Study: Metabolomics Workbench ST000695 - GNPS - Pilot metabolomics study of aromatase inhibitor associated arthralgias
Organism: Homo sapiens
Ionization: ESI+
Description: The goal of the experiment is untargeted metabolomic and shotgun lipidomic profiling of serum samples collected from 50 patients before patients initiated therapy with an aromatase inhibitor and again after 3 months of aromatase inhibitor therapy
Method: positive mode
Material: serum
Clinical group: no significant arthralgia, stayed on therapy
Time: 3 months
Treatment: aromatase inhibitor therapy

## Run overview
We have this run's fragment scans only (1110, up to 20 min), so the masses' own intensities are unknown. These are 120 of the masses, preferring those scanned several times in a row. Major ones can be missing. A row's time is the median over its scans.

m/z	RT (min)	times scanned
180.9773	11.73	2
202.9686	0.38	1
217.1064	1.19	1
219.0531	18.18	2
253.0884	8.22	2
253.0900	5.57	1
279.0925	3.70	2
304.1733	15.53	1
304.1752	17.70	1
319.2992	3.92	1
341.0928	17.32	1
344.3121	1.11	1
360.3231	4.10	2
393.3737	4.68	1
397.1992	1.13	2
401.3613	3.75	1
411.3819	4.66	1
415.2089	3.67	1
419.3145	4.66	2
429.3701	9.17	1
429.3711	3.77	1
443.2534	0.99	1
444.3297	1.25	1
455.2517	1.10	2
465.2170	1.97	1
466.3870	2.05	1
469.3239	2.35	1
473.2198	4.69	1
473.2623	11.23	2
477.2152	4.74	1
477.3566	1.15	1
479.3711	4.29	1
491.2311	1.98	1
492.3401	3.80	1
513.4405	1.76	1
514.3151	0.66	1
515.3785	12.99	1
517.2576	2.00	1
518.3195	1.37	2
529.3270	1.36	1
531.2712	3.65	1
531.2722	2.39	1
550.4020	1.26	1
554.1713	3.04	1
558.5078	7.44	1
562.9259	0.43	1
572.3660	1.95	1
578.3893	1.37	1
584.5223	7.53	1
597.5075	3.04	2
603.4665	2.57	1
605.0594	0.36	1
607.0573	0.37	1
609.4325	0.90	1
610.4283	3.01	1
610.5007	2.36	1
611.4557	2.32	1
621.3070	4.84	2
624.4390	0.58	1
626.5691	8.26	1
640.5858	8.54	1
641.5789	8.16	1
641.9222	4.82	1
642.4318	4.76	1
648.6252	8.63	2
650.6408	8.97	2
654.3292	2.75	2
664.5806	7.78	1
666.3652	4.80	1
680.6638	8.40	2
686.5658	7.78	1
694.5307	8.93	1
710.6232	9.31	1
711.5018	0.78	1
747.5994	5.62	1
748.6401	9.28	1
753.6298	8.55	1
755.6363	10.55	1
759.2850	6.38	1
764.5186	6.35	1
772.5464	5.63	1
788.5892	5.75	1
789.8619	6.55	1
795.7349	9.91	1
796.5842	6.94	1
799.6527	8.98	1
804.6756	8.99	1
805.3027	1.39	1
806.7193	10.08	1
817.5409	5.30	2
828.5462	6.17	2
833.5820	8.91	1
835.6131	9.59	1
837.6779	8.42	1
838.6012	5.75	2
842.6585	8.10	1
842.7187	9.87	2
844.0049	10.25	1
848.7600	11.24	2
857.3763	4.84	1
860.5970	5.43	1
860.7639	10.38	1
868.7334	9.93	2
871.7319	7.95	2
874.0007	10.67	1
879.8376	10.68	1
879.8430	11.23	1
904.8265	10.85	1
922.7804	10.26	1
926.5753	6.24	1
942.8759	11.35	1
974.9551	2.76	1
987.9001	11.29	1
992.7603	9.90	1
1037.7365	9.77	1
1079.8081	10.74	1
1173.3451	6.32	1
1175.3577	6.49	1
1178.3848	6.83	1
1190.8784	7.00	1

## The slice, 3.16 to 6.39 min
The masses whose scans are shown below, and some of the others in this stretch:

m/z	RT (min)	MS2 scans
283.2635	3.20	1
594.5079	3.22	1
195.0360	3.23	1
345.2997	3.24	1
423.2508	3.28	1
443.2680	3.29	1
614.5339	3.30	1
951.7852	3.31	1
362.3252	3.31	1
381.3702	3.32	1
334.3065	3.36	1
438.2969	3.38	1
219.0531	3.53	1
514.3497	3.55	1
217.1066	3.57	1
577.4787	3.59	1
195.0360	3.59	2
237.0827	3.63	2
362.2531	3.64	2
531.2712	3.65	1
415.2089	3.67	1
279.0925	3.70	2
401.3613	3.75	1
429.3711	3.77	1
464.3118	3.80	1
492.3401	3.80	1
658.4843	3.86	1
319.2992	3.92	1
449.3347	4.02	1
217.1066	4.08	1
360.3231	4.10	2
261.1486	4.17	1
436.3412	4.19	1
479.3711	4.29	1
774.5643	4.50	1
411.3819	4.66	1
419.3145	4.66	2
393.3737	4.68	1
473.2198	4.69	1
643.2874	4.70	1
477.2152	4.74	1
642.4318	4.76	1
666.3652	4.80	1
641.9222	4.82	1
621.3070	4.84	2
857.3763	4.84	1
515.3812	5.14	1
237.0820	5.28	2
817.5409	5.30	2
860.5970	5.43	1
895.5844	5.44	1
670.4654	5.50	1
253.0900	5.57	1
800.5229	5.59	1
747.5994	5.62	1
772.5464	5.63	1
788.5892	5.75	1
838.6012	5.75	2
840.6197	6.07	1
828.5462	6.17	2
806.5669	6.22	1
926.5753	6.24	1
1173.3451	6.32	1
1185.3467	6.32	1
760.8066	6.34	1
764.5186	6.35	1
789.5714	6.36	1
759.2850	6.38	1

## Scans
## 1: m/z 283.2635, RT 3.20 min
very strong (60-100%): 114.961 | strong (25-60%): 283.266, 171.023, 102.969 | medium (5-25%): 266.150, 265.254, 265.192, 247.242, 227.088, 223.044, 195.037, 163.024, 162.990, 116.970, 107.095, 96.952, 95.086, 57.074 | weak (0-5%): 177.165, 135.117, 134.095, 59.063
The ion is C18H35O2+. Some main peaks are unassigned, so the spectrum may be mixed.

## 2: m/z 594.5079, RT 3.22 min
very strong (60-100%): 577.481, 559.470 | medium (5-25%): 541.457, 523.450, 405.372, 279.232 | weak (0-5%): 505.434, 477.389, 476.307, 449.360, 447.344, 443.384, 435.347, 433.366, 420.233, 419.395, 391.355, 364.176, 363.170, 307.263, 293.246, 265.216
Likely formula C36H64O5 ([M+NH4]+, ion C36H68NO5+).
Peaks:
- 577.481 = C36H65O5+ (NH3 lost)
- 559.470 = C36H63O4+ (H2O + NH3 lost)
- 523.450 = C36H59O2+
- 405.372 = C27H49O2+
- 279.232 = C18H31O2+

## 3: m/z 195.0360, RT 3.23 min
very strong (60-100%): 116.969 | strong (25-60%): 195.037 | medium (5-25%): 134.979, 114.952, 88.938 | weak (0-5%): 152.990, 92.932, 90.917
Reads as inorganic or metal-containing ion.

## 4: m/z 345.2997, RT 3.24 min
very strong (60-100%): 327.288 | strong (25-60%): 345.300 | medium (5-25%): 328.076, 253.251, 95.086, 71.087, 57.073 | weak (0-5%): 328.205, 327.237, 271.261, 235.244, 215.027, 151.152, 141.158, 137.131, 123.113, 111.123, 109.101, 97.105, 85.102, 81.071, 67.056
Tentatively the lipid MG 17:0 (C20H40O4, [M+H]+).
Peaks:
- 345.300 = precursor
- 327.288 = C20H39O3+ (H2O lost)
- 253.251 = C17H33O+ (C3H8O3 lost)
- 95.086 = C7H11+
- 81.071 = C6H9+

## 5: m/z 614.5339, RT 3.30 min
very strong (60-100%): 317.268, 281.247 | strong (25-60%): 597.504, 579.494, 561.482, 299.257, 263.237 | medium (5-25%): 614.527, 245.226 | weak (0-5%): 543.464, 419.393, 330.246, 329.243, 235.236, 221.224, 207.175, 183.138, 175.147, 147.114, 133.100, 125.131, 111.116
Likely formula C36H68O6 ([M+NH4]+, ion C36H72NO6+).
Peaks:
- 317.268 = C18H37O4+
- 299.257 = C18H35O3+
- 281.247 = C18H33O2+
- 263.237 = C18H31O+
- 245.226 = C18H29+

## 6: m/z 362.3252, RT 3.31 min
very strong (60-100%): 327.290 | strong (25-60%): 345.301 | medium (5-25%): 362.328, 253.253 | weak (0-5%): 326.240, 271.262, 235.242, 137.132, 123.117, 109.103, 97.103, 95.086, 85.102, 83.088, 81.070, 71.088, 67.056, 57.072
Appears at about the same time as scan 4, and together they fit one molecule, C20H40O4, as [M+H]+ there and [M+NH4]+ here. Likely the lipid MG 17:0 (C20H40O4, [M+NH4]+).
Peaks:
- 362.328 = precursor
- 345.301 = C20H41O4+ (NH3 lost)
- 327.290 = C20H39O3+ (H2O + NH3 lost)
- 271.262 = C17H35O2+ (C3H9NO2 lost)
- 253.253 = C17H33O+
- 95.086 = C7H11+

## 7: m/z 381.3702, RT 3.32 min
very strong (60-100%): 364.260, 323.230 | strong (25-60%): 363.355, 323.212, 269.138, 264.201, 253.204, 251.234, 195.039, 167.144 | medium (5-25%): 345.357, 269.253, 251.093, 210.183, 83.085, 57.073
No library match. No confident formula. Fragments with one fitting formula: 167.144 C11H19O+, 83.085 C6H11+.

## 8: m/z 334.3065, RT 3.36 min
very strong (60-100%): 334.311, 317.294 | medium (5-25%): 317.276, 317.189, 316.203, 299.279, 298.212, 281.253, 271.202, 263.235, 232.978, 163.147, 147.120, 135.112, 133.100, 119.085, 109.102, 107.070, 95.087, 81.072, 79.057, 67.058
The ion is C22H40NO+. This scan alone may not settle the call.

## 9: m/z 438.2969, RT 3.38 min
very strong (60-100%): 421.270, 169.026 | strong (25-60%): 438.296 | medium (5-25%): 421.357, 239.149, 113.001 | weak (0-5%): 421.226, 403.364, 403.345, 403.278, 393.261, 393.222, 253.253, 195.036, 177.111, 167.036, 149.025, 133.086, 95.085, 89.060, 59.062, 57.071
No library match. Candidate ion formulas, none certain: C21H45NO6P+, score 0.55. If C21H45NO6P+: peaks explained: 421.270 C21H42O6P+, 169.026 C4H10O5P+, 113.001 CH6O4P+.

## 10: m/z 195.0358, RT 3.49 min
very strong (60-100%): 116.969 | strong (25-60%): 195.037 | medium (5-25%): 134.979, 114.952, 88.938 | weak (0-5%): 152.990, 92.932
Reads as inorganic or metal-containing ion.

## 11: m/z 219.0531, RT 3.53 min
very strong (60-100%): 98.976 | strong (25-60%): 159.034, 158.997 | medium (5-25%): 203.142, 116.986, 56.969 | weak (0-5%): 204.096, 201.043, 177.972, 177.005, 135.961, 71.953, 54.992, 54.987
Reads as metal adduct ion.

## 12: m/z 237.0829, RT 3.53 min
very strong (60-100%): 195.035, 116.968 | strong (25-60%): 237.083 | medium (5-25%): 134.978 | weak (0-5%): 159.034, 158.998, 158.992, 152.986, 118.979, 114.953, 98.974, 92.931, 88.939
Reads as inorganic or metal-containing ion.

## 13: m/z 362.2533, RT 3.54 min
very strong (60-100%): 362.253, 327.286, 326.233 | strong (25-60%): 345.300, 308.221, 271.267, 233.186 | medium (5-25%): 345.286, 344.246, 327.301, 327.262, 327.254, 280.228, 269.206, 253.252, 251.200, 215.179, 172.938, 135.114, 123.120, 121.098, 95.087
The ion is C18H36NO6+. This scan alone may not settle the call.

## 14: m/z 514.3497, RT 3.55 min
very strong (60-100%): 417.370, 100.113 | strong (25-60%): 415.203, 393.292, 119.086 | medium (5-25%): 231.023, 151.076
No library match. No confident formula. Fragments with one fitting formula: 119.086 C9H11+, 100.113 C6H14N+.

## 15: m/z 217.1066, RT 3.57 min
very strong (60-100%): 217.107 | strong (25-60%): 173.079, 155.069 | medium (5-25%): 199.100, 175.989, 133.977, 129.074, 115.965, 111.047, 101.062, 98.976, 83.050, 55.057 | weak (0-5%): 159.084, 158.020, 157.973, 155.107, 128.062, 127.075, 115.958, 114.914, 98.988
Best ion formula, uncertain: C10H17O5+. This scan alone may not settle the call.

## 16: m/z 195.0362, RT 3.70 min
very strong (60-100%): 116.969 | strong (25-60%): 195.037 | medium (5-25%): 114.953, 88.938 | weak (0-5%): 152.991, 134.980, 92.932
Reads as inorganic or metal-containing ion.

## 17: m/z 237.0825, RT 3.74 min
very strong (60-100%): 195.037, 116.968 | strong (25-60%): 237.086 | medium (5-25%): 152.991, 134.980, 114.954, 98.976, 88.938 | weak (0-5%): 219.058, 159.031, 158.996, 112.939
Reads as inorganic or metal-containing ion.

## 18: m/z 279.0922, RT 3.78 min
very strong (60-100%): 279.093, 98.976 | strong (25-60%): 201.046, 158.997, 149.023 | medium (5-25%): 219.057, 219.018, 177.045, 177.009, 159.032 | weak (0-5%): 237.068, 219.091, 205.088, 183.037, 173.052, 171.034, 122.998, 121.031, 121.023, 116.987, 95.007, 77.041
The ion is C18H16OP+. Some main peaks are unassigned, so the spectrum may be mixed.

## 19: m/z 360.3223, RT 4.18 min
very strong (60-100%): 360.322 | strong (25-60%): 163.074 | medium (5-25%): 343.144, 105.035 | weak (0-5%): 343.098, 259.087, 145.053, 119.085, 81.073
The ion is C22H43NNaO+. Another ion of the same compound would help confirm this.

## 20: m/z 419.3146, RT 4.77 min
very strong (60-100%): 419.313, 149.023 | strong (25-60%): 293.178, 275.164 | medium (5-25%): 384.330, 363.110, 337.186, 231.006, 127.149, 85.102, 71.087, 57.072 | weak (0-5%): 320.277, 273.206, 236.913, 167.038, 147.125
Likely formula C26H42O4 ([M+H]+, ion C26H43O4+). Likely class: Benzene and substituted derivatives. This scan alone may not settle the call.
Peaks:
- 419.313 = precursor
- 275.164 = C17H23O3+
- 149.023 = C8H5O3+
- 85.102 = C6H13+

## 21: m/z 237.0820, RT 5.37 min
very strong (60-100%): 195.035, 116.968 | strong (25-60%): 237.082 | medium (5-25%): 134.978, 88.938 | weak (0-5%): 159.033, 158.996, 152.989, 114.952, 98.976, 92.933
Reads as inorganic or metal-containing ion.

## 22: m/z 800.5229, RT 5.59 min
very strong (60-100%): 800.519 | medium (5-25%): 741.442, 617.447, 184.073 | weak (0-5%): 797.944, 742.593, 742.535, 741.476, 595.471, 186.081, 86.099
Likely formula C44H76NO8P ([M+Na]+, ion C44H76NNaO8P+). Likely class: Glycerophospholipids.
Peaks:
- 800.519 = precursor
- 741.476 = C41H69NNaO7P+•

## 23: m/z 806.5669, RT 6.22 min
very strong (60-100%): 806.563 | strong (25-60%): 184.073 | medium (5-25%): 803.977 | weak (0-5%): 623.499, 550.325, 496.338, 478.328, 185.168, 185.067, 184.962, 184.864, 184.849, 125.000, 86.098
Level 3: PC 38:6 | C46H80NO8P | [M+H]+. Sum composition; the individual chains are not resolved.
Peaks:
- 806.563 = precursor
- 496.338 = C24H51NO7P+
- 184.073 = C5H15NO4P+
- 125.000 = C2H6O4P+

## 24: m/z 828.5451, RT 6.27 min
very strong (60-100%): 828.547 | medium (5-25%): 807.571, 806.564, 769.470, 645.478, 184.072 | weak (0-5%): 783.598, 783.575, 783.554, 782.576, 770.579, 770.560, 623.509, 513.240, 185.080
Appears at about the same time as scan 23, and the two masses fit one molecule, C46H80NO8P, as [M+H]+ there and [M+Na]+ here. So this ion is probably C46H80NNaO8P+.

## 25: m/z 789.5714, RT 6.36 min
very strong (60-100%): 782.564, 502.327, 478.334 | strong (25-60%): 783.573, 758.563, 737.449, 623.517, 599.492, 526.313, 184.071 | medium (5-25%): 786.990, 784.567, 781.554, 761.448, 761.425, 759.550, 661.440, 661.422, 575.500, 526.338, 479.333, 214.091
Best ion formula, uncertain: C42H82N2O9P+.

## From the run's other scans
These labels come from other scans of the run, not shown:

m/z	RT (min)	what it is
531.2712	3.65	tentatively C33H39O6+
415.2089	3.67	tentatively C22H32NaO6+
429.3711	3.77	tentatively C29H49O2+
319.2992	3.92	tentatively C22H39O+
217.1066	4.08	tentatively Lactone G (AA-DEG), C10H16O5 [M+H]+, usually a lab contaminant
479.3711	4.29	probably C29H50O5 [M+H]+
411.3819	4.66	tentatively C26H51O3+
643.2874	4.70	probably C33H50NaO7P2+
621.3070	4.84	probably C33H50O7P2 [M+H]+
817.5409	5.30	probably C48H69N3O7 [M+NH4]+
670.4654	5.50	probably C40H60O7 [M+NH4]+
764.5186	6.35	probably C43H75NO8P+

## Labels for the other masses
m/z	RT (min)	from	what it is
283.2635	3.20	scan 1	probably C18H35O2+ (the spectrum may be mixed)
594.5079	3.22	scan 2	probably C36H64O5 [M+NH4]+
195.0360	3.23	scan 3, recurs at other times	probably an inorganic or metal-containing ion (perhaps background, or a peak's tail)
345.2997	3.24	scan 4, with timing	probably [M+H]+ of the molecule that gives 362.3252 (likely MG 17:0)
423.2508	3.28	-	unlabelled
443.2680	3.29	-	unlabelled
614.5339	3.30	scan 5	probably C36H68O6 [M+NH4]+
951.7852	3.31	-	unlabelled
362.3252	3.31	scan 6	likely MG 17:0, C20H40O4 [M+NH4]+
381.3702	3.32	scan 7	unlabelled
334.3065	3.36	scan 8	probably C22H40NO+
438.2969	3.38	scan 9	unlabelled
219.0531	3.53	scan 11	probably a metal adduct ion
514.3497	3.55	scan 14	unlabelled
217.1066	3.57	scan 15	tentatively C10H17O5+
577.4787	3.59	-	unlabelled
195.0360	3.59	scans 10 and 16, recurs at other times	probably an inorganic or metal-containing ion (perhaps background, or a peak's tail)
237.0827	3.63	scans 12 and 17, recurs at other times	probably an inorganic or metal-containing ion (perhaps background, or a peak's tail)
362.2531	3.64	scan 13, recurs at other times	probably C18H36NO6+ (perhaps background, or a peak's tail)
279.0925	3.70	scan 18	probably C18H16OP+ (the spectrum may be mixed)
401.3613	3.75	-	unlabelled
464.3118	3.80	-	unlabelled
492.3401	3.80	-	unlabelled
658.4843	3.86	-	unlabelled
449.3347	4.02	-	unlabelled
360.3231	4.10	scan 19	probably C22H43NNaO+
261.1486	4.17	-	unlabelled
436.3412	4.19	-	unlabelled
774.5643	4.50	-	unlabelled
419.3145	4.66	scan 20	probably C26H42O4 [M+H]+
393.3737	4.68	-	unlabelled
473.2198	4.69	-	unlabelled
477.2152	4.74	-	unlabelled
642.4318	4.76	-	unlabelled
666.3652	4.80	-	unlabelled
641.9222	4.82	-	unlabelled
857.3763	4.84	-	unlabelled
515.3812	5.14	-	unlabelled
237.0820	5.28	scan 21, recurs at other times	probably an inorganic or metal-containing ion (perhaps background, or a peak's tail)
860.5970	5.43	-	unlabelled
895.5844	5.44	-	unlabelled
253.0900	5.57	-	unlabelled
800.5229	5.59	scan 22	probably C44H76NO8P [M+Na]+
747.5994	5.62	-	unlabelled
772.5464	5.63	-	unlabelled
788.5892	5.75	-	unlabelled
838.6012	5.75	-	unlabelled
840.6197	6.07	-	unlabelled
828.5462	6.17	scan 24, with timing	probably [M+Na]+ of the molecule that gives 806.5669 (PC 38:6)
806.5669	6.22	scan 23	PC 38:6, C46H80NO8P [M+H]+
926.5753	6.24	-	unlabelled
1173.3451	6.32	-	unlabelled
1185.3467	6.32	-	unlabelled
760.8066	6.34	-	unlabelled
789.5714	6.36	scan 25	tentatively C42H82N2O9P+
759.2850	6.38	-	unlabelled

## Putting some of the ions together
- At 3.31 min, 2 masses probably come from one molecule, likely MG 17:0 (C20H40O4): 362.3252 [M+NH4]+ and 345.2997 [M+H]+.
- At 6.22 min, 2 masses probably come from one molecule, PC 38:6 (C46H80NO8P): 806.5669 [M+H]+ and 828.5462 [M+Na]+.